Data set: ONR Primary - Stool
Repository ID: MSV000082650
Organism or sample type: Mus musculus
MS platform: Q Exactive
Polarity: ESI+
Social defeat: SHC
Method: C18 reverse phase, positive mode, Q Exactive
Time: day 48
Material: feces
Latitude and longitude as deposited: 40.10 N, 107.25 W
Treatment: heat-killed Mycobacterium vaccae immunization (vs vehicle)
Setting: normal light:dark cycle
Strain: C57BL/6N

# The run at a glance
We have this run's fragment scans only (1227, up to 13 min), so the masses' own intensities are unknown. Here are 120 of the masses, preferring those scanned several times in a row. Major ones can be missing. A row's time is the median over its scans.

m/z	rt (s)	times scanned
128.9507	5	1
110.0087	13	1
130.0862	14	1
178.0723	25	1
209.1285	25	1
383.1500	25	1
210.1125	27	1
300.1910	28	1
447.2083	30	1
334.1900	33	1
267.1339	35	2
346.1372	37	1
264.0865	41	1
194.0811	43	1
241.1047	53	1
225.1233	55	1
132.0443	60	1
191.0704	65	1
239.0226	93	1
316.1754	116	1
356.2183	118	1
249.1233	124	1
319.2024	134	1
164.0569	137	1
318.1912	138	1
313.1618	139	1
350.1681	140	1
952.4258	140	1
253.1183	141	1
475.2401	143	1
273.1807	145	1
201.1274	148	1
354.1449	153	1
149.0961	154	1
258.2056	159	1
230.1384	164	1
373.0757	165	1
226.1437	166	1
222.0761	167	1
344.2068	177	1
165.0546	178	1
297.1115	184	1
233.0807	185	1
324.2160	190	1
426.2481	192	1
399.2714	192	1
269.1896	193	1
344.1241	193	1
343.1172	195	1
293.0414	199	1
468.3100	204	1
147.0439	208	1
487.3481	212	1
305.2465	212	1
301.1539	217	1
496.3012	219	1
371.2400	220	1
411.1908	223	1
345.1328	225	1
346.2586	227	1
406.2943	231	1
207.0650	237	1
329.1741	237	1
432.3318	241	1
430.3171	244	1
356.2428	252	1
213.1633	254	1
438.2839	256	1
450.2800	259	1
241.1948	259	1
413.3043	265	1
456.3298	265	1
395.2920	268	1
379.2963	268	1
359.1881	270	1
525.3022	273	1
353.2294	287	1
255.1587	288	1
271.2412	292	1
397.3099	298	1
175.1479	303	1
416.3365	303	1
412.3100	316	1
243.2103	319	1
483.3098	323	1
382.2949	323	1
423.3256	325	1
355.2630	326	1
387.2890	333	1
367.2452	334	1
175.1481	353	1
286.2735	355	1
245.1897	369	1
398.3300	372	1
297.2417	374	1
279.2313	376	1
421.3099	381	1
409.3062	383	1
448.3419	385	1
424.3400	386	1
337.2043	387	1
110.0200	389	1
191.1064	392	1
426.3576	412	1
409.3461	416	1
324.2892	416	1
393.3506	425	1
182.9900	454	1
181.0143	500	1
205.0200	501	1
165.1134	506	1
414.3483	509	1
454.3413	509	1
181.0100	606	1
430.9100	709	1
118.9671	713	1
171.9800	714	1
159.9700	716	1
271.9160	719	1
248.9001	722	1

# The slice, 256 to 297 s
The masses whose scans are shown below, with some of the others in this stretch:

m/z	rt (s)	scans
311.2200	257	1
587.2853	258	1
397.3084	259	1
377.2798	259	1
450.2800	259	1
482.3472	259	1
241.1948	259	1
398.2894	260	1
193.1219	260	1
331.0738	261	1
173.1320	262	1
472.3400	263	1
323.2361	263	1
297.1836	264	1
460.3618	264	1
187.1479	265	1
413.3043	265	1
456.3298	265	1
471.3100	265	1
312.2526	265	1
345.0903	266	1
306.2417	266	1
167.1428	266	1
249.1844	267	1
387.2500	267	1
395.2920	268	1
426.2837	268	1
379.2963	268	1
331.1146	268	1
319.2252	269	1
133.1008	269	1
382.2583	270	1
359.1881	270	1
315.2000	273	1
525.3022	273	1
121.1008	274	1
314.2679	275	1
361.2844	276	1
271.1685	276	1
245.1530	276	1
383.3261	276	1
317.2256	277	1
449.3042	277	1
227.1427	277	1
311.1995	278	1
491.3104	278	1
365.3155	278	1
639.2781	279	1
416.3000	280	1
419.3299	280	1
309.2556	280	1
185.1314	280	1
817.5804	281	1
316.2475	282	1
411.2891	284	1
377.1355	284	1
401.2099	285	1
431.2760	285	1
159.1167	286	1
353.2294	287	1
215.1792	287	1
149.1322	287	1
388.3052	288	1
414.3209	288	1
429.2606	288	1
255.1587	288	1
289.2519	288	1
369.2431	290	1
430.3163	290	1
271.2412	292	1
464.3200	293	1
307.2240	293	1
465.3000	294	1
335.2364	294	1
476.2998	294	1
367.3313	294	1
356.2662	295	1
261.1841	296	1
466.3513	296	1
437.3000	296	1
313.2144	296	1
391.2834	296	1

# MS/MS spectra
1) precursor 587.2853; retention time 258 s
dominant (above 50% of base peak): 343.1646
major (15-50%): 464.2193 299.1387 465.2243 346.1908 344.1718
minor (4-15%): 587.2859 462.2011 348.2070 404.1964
Ion C33H39N4O6+, likely [M+H]+ of C33H38N4O6; structure open. Estimated probability 0.92. Likely class: Tetrapyrroles and derivatives.
Ranked candidates for C33H38N4O6 [M+H]+:
- C=CC1=C(C)C(Cc2[nH]c(C=C3N=C(CC4NC(=O)C(C)=C4C=C)C(C)=C3CCC(=O)O)c(CCC(=O)O)c2C)NC1=O (in silico): 0.15
- none of these: 0.85
Peak assignments:
- m/z 587.2859 C33H39N4O6+ (precursor)
- m/z 465.2243 C26H31N3O5+•
- m/z 462.2011 C26H28N3O5+
- m/z 404.1964 C24H26N3O3+
- m/z 348.2070 C22H26N3O+
- m/z 346.1908 C22H24N3O+
- m/z 344.1718 C19H24N2O4+•
- m/z 343.1646 C19H23N2O4+
- m/z 299.1387 C17H19N2O3+

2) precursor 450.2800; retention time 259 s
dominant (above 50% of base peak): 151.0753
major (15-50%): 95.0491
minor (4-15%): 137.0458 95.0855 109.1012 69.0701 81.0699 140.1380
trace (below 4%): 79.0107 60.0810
Small ions: 137.0458 C5H5N4O+, 109.1012 C8H13+, 95.0855 C7H11+, 95.0491 C6H7O+, 81.0699 C6H9+, 69.0701 C5H9+. No confident formula. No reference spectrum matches.

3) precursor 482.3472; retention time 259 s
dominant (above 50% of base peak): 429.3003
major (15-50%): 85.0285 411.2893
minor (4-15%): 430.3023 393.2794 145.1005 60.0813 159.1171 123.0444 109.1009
CAR 20:3;O2, C27H47NO6, [M+H]+; acylcarnitine by its class-specific fragments.
Peak assignments:
- m/z 429.3003 C27H41O4+ (2 H2O + NH3 lost)
- m/z 411.2893 C27H39O3+
- m/z 393.2794 C27H37O2+
- m/z 159.1171 C12H15+
- m/z 145.1005 C11H13+
- m/z 123.0444 C7H7O2+
- m/z 109.1009 C8H13+
- m/z 85.0285 C4H5O2+
- m/z 60.0813 C3H10N+

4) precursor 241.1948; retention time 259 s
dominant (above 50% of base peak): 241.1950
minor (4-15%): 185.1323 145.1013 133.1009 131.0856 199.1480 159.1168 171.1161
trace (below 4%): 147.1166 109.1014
Ion C18H25+, likely [M+H-2H2O]+ of C18H28O2; structure open. Estimated probability 0.79.
Ranked candidates:
- 19 norandrosterone, CC12CCC3C4CCC(O)CC4CCC3C1CCC2=O as [M+H-2H2O]+: 0.25
- CC1=C2CCC3C4=C(CCC3C2CC1)CC(O)CC4 as [M+H-H2O]+: 0.08
- CC12CCC3C4=C(CCCC4)CCC3C1CCC2=O as [M+H-H2O]+: 0.03
- none of these: 0.64
Peak assignments:
- m/z 241.1950 C18H25+ (precursor)
- m/z 199.1480 C15H19+ (C3H6 lost)
- m/z 185.1323 C14H17+ (C4H8 lost)
- m/z 171.1161 C13H15+ (C5H10 lost)
- m/z 159.1168 C12H15+ (C6H10 lost)
- m/z 147.1166 C11H15+ (C7H10 lost)
- m/z 145.1013 C11H13+ (C7H12 lost)
- m/z 133.1009 C10H13+
- m/z 131.0856 C10H11+
- m/z 109.1014 C8H13+

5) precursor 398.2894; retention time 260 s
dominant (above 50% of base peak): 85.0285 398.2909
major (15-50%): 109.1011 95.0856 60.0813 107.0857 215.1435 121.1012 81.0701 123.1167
CAR 15:2;O, C22H39NO5, [M+H]+; acylcarnitine by its class-specific fragments. Only the carbons, unsaturation and extra oxygens of the chain are known.
Peak assignments:
- m/z 398.2909 C22H40NO5+ (precursor)
- m/z 215.1435 C15H19O+
- m/z 123.1167 C9H15+
- m/z 121.1012 C9H13+
- m/z 109.1011 C8H13+
- m/z 107.0857 C8H11+
- m/z 95.0856 C7H11+
- m/z 85.0285 C4H5O2+
- m/z 81.0701 C6H9+
- m/z 60.0813 C3H10N+

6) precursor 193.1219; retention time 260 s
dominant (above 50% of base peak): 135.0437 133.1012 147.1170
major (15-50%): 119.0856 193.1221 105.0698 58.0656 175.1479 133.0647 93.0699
[M+H-H2O]+ of C12H18O3; a weak lead is Jasmonic acid, CCC=CCC1C(=O)CCC1CC(=O)O or something close to it. Estimated probability 0.64.
Ranked candidates for C12H18O3 [M+H-H2O]+:
- Jasmonic acid, CCC=CCC1C(=O)CCC1CC(=O)O: 0.14
- none of these: 0.86
Peak assignments:
- m/z 193.1221 C12H17O2+ (precursor)
- m/z 147.1170 C11H15+ (CH2O2 lost)
- m/z 135.0437 C8H7O2+ (C4H10 lost)
- m/z 133.1012 C10H13+ (C2H4O2 lost)
- m/z 133.0647 C9H9O+ (C3H8O lost)
- m/z 119.0856 C9H11+ (C3H6O2 lost)
- m/z 105.0698 C8H9+ (C4H8O2 lost)
- m/z 93.0699 C7H9+

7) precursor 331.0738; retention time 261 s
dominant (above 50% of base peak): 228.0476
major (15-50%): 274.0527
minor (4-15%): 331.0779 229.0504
Best ion formula, uncertain: C16H15N2O4S+. Estimated probability 0.70. Likely class: Carboxylic acids and derivatives.
Ranked candidates for C16H14N2O4S [M+H]+:
- CC(C(=O)NCC(=O)O)c1ccc2oc(-c3cccs3)nc2c1 (in silico): 0.12
- none of these: 0.88
Peak assignments:
- m/z 331.0779 C16H15N2O4S+ (precursor)
- m/z 274.0527 C14H12NO3S+ (C2H3NO lost)
- m/z 228.0476 C13H10NOS+

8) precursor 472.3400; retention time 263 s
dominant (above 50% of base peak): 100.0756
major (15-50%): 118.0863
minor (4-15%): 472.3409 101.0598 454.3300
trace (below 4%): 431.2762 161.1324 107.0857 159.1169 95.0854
Ranked ion formulas (unconfirmed): C29H46NO4+, score 0.84. If C29H46NO4+: peaks explained: 454.3300 C29H44NO3+, 118.0863 C5H12NO2+, 101.0598 C5H9O2+, 100.0756 C5H10NO+. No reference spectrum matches.

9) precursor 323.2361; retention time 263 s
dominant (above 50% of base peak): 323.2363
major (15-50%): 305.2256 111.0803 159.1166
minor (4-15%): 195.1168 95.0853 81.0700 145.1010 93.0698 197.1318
Composition C23H31O+; not identified further. Estimated probability 0.98.
Peak assignments:
- m/z 323.2363 C23H31O+ (precursor)
- m/z 305.2256 C23H29+ (H2O lost)
- m/z 197.1318 C15H17+
- m/z 195.1168 C15H15+
- m/z 159.1166 C12H15+
- m/z 145.1010 C11H13+
- m/z 111.0803 C7H11O+
- m/z 95.0853 C7H11+
- m/z 93.0698 C7H9+
- m/z 81.0700 C6H9+

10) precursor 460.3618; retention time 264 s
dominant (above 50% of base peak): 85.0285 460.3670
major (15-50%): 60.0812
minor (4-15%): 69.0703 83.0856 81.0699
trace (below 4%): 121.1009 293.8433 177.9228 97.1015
Lipid: CAR 18:0;O2 (C25H49NO6, [M+H]+). The places of the oxygens and of any double bond are not determined.
Peak assignments:
- m/z 460.3670 C25H50NO6+ (precursor)
- m/z 85.0285 C4H5O2+
- m/z 83.0856 C6H11+
- m/z 81.0699 C6H9+
- m/z 69.0703 C5H9+
- m/z 60.0812 C3H10N+

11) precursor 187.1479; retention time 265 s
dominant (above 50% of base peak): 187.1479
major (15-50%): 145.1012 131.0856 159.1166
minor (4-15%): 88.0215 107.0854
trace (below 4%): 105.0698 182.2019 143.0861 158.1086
Composition C14H19+; not identified further. A better scan would help confirm this. Estimated probability 0.97.
Peak assignments:
- m/z 187.1479 C14H19+ (precursor)
- m/z 159.1166 C12H15+ (C2H4 lost)
- m/z 145.1012 C11H13+ (C3H6 lost)
- m/z 143.0861 C11H11+ (C3H8 lost)
- m/z 131.0856 C10H11+ (C4H8 lost)
- m/z 107.0854 C8H11+ (C6H8 lost)
- m/z 105.0698 C8H9+ (C6H10 lost)

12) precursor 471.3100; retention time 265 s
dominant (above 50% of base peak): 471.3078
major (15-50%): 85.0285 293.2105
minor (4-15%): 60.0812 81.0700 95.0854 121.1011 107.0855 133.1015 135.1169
Ion C29H43O5+, likely [M+H]+ of C29H42O5; structure open. A better scan would help confirm this. Estimated probability 0.78.
Peak assignments:
- m/z 471.3078 C29H43O5+ (precursor)
- m/z 293.2105 C18H29O3+
- m/z 135.1169 C10H15+
- m/z 133.1015 C10H13+
- m/z 121.1011 C9H13+
- m/z 107.0855 C8H11+
- m/z 95.0854 C7H11+
- m/z 85.0285 C4H5O2+
- m/z 81.0700 C6H9+

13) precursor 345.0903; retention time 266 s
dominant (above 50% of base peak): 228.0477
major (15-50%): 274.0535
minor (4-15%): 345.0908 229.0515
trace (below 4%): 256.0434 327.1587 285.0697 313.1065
Ranked ion formulas (unconfirmed): C17H17N2O4S+, score 0.86. If right, neutral C17H16N2O4S, [M+H]+. If C17H17N2O4S+: assigned product ions: 274.0535 C14H12NO3S+, 228.0477 C13H10NOS+. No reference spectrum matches.

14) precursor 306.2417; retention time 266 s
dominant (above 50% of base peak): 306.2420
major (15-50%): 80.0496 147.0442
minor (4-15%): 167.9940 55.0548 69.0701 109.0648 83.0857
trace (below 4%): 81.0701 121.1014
Best ion formula, uncertain: C19H32NO2+. Estimated probability 0.69.
Ranked candidates for C19H32NO2 [M]+:
- 14-pyridin-1-ium-1-yltetradecanoic acid, O=C(O)CCCCCCCCCCCCC[n+]1ccccc1: 0.46
- none of these: 0.54
Peak assignments:
- m/z 306.2420 C19H32NO2+ (precursor)
- m/z 147.0442 C9H7O2+
- m/z 121.1014 C9H13+
- m/z 109.0648 C7H9O+
- m/z 83.0857 C6H11+
- m/z 81.0701 C6H9+
- m/z 80.0496 C5H6N+
- m/z 69.0701 C5H9+
- m/z 55.0548 C4H7+

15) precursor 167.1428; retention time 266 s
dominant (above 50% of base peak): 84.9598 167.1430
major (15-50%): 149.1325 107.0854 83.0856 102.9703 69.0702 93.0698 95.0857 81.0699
Composition C11H19O+; not identified further. Estimated probability 1.00.
Peak assignments:
- m/z 167.1430 C11H19O+ (precursor)
- m/z 149.1325 C11H17+ (H2O lost)
- m/z 107.0854 C8H11+ (C3H8O lost)
- m/z 95.0857 C7H11+ (C4H8O lost)
- m/z 93.0698 C7H9+ (C4H10O lost)
- m/z 83.0856 C6H11+ (C5H8O lost)
- m/z 81.0699 C6H9+ (C5H10O lost)
- m/z 69.0702 C5H9+ (C6H10O lost)

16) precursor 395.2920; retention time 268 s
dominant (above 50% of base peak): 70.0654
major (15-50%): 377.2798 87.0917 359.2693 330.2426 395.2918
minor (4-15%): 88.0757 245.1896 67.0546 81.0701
Ion C22H39N2O4+, likely [M+H]+ of C22H38N2O4; structure open. Estimated probability 0.84.
Peak assignments:
- m/z 395.2918 C22H39N2O4+ (precursor)
- m/z 377.2798 C22H37N2O3+ (H2O lost)
- m/z 359.2693 C22H35N2O2+ (2 H2O lost)
- m/z 330.2426 C21H32NO2+
- m/z 245.1896 C17H25O+
- m/z 88.0757 C4H10NO+
- m/z 87.0917 C4H11N2+
- m/z 81.0701 C6H9+
- m/z 70.0654 C4H8N+
- m/z 67.0546 C5H7+

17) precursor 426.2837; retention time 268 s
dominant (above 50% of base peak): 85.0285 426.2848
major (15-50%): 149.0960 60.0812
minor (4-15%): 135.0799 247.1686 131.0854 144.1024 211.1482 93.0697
Level 3: CAR 16:3;O2 | C23H39NO6 | [M+H]+. Only the carbons, unsaturation and extra oxygens of the chain are known.
Peak assignments:
- m/z 426.2848 C23H40NO6+ (precursor)
- m/z 247.1686 C16H23O2+
- m/z 211.1482 C16H19+
- m/z 149.0960 C10H13O+
- m/z 144.1024 C7H14NO2+
- m/z 135.0799 C9H11O+
- m/z 131.0854 C10H11+
- m/z 93.0697 C7H9+
- m/z 85.0285 C4H5O2+
- m/z 60.0812 C3H10N+

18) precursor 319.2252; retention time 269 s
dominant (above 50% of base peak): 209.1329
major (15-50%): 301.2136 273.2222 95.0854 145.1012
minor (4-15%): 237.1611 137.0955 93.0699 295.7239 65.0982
Composition C20H31O3+; not identified further. A better scan would help confirm this.

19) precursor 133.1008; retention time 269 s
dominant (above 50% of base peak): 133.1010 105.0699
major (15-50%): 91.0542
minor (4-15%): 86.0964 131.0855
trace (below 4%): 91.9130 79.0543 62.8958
Losses from the precursor: C2H4 to 105.0699, C3H6 to 91.0542. Small ions: 131.0855 C10H11+, 105.0699 C8H9+, 91.0542 C7H7+. Possible markers: 91.0542 (benzyl or tropylium). No confident formula. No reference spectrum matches.

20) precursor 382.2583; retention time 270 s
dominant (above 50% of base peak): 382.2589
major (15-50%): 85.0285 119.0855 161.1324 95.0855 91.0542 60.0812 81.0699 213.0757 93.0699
CAR 14:3;O, C21H35NO5, [M+H]+; acylcarnitine by its class-specific fragments. The places of the oxygens and of any double bond are not determined.
Peak assignments:
- m/z 382.2589 C21H36NO5+ (precursor)
- m/z 213.0757 C10H13O5+
- m/z 161.1324 C12H17+
- m/z 119.0855 C9H11+
- m/z 95.0855 C7H11+
- m/z 93.0699 C7H9+
- m/z 91.0542 C7H7+
- m/z 85.0285 C4H5O2+
- m/z 81.0699 C6H9+
- m/z 60.0812 C3H10N+

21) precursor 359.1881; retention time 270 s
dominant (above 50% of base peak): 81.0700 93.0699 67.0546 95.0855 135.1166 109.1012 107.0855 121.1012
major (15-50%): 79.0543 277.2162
Small ions: 135.1166 C10H15+, 121.1012 C9H13+, 109.1012 C8H13+, 107.0855 C8H11+, 95.0855 C7H11+, 93.0699 C7H9+, 81.0700 C6H9+, 79.0543 C6H7+, 67.0546 C5H7+. Ranked ion formulas (unconfirmed): C18H31O5S+, score 0.48; C21H28ClN2O+, score 0.30. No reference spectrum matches.

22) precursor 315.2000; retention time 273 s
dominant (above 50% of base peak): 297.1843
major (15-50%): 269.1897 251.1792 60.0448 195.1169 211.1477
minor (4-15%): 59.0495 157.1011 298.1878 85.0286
Small ions: 85.0286 C4H5O2+, 60.0448 C2H6NO+, 59.0495 C3H7O+. No confident formula. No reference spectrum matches.

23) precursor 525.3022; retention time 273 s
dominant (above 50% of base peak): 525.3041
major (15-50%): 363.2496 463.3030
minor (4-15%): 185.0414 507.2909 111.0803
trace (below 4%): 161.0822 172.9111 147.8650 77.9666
Best ion formula, uncertain: C26H46NaO9+. Estimated probability 0.71.
Peak assignments:
- m/z 525.3041 C26H46NaO9+ (precursor)
- m/z 507.2909 C26H44NaO8+ (H2O lost)
- m/z 463.3030 C25H44NaO6+ (CH2O3 lost)
- m/z 363.2496 C20H36NaO4+
- m/z 185.0414 C6H10NaO5+
- m/z 111.0803 C7H11O+

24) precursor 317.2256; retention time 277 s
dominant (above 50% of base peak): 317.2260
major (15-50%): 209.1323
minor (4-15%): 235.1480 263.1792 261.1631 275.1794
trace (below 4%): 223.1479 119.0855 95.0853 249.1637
Best ion formula, uncertain: C24H29+. Estimated probability 0.52.
Peak assignments:
- m/z 317.2260 C24H29+ (precursor)
- m/z 275.1794 C21H23+ (C3H6 lost)
- m/z 263.1792 C20H23+ (C4H6 lost)
- m/z 261.1631 C20H21+ (C4H8 lost)
- m/z 249.1637 C19H21+ (C5H8 lost)
- m/z 235.1480 C18H19+ (C6H10 lost)
- m/z 223.1479 C17H19+ (C7H10 lost)
- m/z 209.1323 C16H17+
- m/z 119.0855 C9H11+
- m/z 95.0853 C7H11+

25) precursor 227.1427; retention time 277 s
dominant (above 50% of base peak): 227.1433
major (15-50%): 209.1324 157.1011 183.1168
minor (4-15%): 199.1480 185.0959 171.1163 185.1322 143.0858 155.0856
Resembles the [M+H-H2O]+ spectrum of Dehydrocostus lactone (C=C1C(=O)OC2C1CCC(=C)C1CCC(=C)C12, m/z 213.1274); the precursor differs by +CH2. 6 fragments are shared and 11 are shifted. Ion formula C16H19O+. Most simply one more CH2 (methylated form or homolog), position undetermined. Treat the relationship as a lead only.
Peak assignments:
- m/z 227.1433 C16H19O+ (precursor)
- m/z 209.1324 C16H17+ (H2O lost)
- m/z 199.1480 C15H19+ (CO lost)
- m/z 185.1322 C14H17+ (C2H2O lost)
- m/z 185.0959 C13H13O+ (C3H6 lost)
- m/z 183.1168 C14H15+ (C2H4O lost)
- m/z 171.1163 C13H15+ (C3H4O lost)
- m/z 157.1011 C12H13+ (C4H6O lost)
- m/z 155.0856 C12H11+ (C4H8O lost)
- m/z 143.0858 C11H11+ (C5H8O lost)

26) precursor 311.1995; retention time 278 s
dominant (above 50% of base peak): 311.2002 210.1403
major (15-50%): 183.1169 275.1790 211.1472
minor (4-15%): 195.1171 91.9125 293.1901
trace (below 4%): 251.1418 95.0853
Best ion formula, uncertain: C21H27O2+. Estimated probability 0.77.
Peak assignments:
- m/z 311.2002 C21H27O2+ (precursor)
- m/z 293.1901 C21H25O+ (H2O lost)
- m/z 275.1790 C21H23+ (2 H2O lost)
- m/z 251.1418 C18H19O+ (C3H8O lost)
- m/z 211.1472 C16H19+
- m/z 210.1403 C16H18+•
- m/z 195.1171 C15H15+
- m/z 183.1169 C14H15+
- m/z 95.0853 C7H11+

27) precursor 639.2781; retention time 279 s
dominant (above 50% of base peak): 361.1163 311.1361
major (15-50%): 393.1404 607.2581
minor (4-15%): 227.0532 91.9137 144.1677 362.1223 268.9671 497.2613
Ion C34H40N4NaO7+, likely [M+Na]+ of C34H40N4O7; structure open. Estimated probability 0.88. Likely class: Tetrapyrroles and derivatives. This ion alone may not settle the call.
Peak assignments:
- m/z 361.1163 C19H18N2NaO4+

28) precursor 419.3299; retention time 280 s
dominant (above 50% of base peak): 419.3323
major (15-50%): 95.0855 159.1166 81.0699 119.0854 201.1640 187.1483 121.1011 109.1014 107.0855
Best ion formula, uncertain: C30H43O+. Estimated probability 0.76.
Peak assignments:
- m/z 419.3323 C30H43O+ (precursor)
- m/z 201.1640 C15H21+
- m/z 187.1483 C14H19+
- m/z 159.1166 C12H15+
- m/z 121.1011 C9H13+
- m/z 119.0854 C9H11+
- m/z 109.1014 C8H13+
- m/z 107.0855 C8H11+
- m/z 95.0855 C7H11+
- m/z 81.0699 C6H9+

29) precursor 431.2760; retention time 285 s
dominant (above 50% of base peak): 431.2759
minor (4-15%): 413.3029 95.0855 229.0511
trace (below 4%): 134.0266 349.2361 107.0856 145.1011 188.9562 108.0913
Composition C24H40NaO5+; not identified further. A better scan would help confirm this.

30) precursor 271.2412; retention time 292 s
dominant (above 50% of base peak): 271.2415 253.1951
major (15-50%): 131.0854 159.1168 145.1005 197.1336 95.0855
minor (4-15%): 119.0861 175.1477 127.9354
Composition C20H31+; not identified further. This ion alone may not settle the call.

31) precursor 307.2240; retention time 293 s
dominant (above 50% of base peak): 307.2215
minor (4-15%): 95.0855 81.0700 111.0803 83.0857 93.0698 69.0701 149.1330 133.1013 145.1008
Small ions: 111.0803 C7H11O+, 95.0855 C7H11+, 93.0698 C7H9+, 83.0857 C6H11+, 81.0700 C6H9+, 69.0701 C5H9+. No confident formula. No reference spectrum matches.

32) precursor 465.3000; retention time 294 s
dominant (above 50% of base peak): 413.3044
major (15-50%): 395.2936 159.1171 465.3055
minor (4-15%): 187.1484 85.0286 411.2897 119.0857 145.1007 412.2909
Best ion formula, uncertain: C30H41O4+. Estimated probability 0.70.
Peak assignments:
- m/z 411.2897 C27H39O3+ (C3H2O lost)
- m/z 395.2936 C27H39O2+ (C3H2O2 lost)
- m/z 187.1484 C14H19+
- m/z 159.1171 C12H15+
- m/z 145.1007 C11H13+
- m/z 119.0857 C9H11+
- m/z 85.0286 C4H5O2+

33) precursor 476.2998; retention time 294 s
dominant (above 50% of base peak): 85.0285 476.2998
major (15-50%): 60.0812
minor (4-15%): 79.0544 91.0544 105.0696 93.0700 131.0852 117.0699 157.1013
Tentatively the lipid CAR 20:6;O2 (C27H41NO6, [M+H]+). Estimated probability 0.70.
Peak assignments:
- m/z 476.2998 C27H42NO6+ (precursor)
- m/z 157.1013 C12H13+
- m/z 131.0852 C10H11+
- m/z 117.0699 C9H9+
- m/z 105.0696 C8H9+
- m/z 93.0700 C7H9+
- m/z 91.0544 C7H7+
- m/z 85.0285 C4H5O2+
- m/z 79.0544 C6H7+
- m/z 60.0812 C3H10N+

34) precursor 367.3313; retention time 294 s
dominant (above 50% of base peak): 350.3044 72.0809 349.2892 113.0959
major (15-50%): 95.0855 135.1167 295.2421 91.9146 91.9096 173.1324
Tentatively the lipid FA 18:2;O amide of putrescine (C22H42N2O2, [M+H]+). Estimated probability 0.77.
Peak assignments:
- m/z 350.3044 C22H40NO2+ (NH3 lost)
- m/z 173.1324 C13H17+
- m/z 135.1167 C10H15+
- m/z 113.0959 C7H13O+
- m/z 95.0855 C7H11+
- m/z 72.0809 C4H10N+

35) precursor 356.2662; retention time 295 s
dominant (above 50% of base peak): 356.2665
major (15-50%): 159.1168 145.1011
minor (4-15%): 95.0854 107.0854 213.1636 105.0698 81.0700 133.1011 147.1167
Composition C24H35O2+; not identified further. Estimated probability 0.97. Likely class: Steroids and steroid derivatives. The selected precursor is its M+1 isotope peak.

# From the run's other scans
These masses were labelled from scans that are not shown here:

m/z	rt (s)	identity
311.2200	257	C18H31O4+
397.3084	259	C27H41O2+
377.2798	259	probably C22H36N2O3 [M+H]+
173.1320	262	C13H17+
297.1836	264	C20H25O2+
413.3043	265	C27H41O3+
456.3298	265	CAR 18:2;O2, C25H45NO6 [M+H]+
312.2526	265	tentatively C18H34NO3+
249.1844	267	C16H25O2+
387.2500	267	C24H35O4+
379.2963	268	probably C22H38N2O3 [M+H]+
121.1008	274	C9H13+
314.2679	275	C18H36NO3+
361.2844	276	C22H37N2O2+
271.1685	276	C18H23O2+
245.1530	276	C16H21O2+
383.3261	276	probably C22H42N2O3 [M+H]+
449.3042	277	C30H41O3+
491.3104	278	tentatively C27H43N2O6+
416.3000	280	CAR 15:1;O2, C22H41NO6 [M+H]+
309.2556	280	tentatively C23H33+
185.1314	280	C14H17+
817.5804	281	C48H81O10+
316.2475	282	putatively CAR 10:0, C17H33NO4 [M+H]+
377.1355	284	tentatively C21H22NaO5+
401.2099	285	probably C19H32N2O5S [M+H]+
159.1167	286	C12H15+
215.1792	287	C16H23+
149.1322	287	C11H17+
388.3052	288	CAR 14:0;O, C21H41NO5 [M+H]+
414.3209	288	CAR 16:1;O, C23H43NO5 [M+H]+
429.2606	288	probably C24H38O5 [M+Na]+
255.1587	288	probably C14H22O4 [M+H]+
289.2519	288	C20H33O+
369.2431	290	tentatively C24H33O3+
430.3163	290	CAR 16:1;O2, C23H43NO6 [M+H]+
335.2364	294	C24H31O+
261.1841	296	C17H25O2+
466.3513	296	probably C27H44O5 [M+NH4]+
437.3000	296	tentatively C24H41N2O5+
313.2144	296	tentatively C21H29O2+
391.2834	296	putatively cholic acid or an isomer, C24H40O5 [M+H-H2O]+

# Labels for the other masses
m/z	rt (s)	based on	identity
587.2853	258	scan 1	probably C33H38N4O6 [M+H]+
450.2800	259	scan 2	unassigned
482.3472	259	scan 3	CAR 20:3;O2, C27H47NO6 [M+H]+
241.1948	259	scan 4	probably C18H28O2 [M+H-2H2O]+
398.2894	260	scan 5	CAR 15:2;O, C22H39NO5 [M+H]+
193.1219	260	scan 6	tentatively Jasmonic acid or an isomer, C12H18O3 [M+H-H2O]+
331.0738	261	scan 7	tentatively C16H15N2O4S+
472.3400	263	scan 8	unassigned
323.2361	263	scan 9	C23H31O+
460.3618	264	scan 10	CAR 18:0;O2, C25H49NO6 [M+H]+
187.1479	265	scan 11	probably C14H19+
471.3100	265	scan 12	probably C29H42O5 [M+H]+
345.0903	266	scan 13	unassigned
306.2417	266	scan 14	tentatively C19H32NO2+
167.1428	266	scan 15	C11H19O+
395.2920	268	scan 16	probably C22H38N2O4 [M+H]+
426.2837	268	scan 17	CAR 16:3;O2, C23H39NO6 [M+H]+
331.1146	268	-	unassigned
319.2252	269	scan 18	probably C20H31O3+
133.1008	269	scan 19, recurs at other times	unassigned (perhaps background, or a peak's tail)
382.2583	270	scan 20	CAR 14:3;O, C21H35NO5 [M+H]+
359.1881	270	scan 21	unassigned
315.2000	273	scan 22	unassigned
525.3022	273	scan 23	tentatively C26H46NaO9+
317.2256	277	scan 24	tentatively C24H29+
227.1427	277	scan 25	C16H19O+
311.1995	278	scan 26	tentatively C21H27O2+
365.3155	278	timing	probably [M+H-H2O]+ of the molecule that gives 383.3261 (C22H42N2O3)
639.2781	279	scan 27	probably C34H40N4O7 [M+Na]+
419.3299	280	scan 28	tentatively C30H43O+
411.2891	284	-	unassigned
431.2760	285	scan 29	probably C24H40NaO5+
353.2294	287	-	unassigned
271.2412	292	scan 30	probably C20H31+
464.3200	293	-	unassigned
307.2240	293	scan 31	unassigned
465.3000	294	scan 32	tentatively C30H41O4+
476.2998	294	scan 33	tentatively CAR 20:6;O2, C27H41NO6 [M+H]+
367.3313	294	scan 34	tentatively FA 18:2;O amide of putrescine, C22H42N2O2 [M+H]+
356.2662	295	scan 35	perhaps an isotope peak of C24H35O2+

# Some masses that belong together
- At 276 s, 2 masses probably come from one molecule, C22H42N2O3: 383.3261 [M+H]+ and 365.3155 [M+H-H2O]+.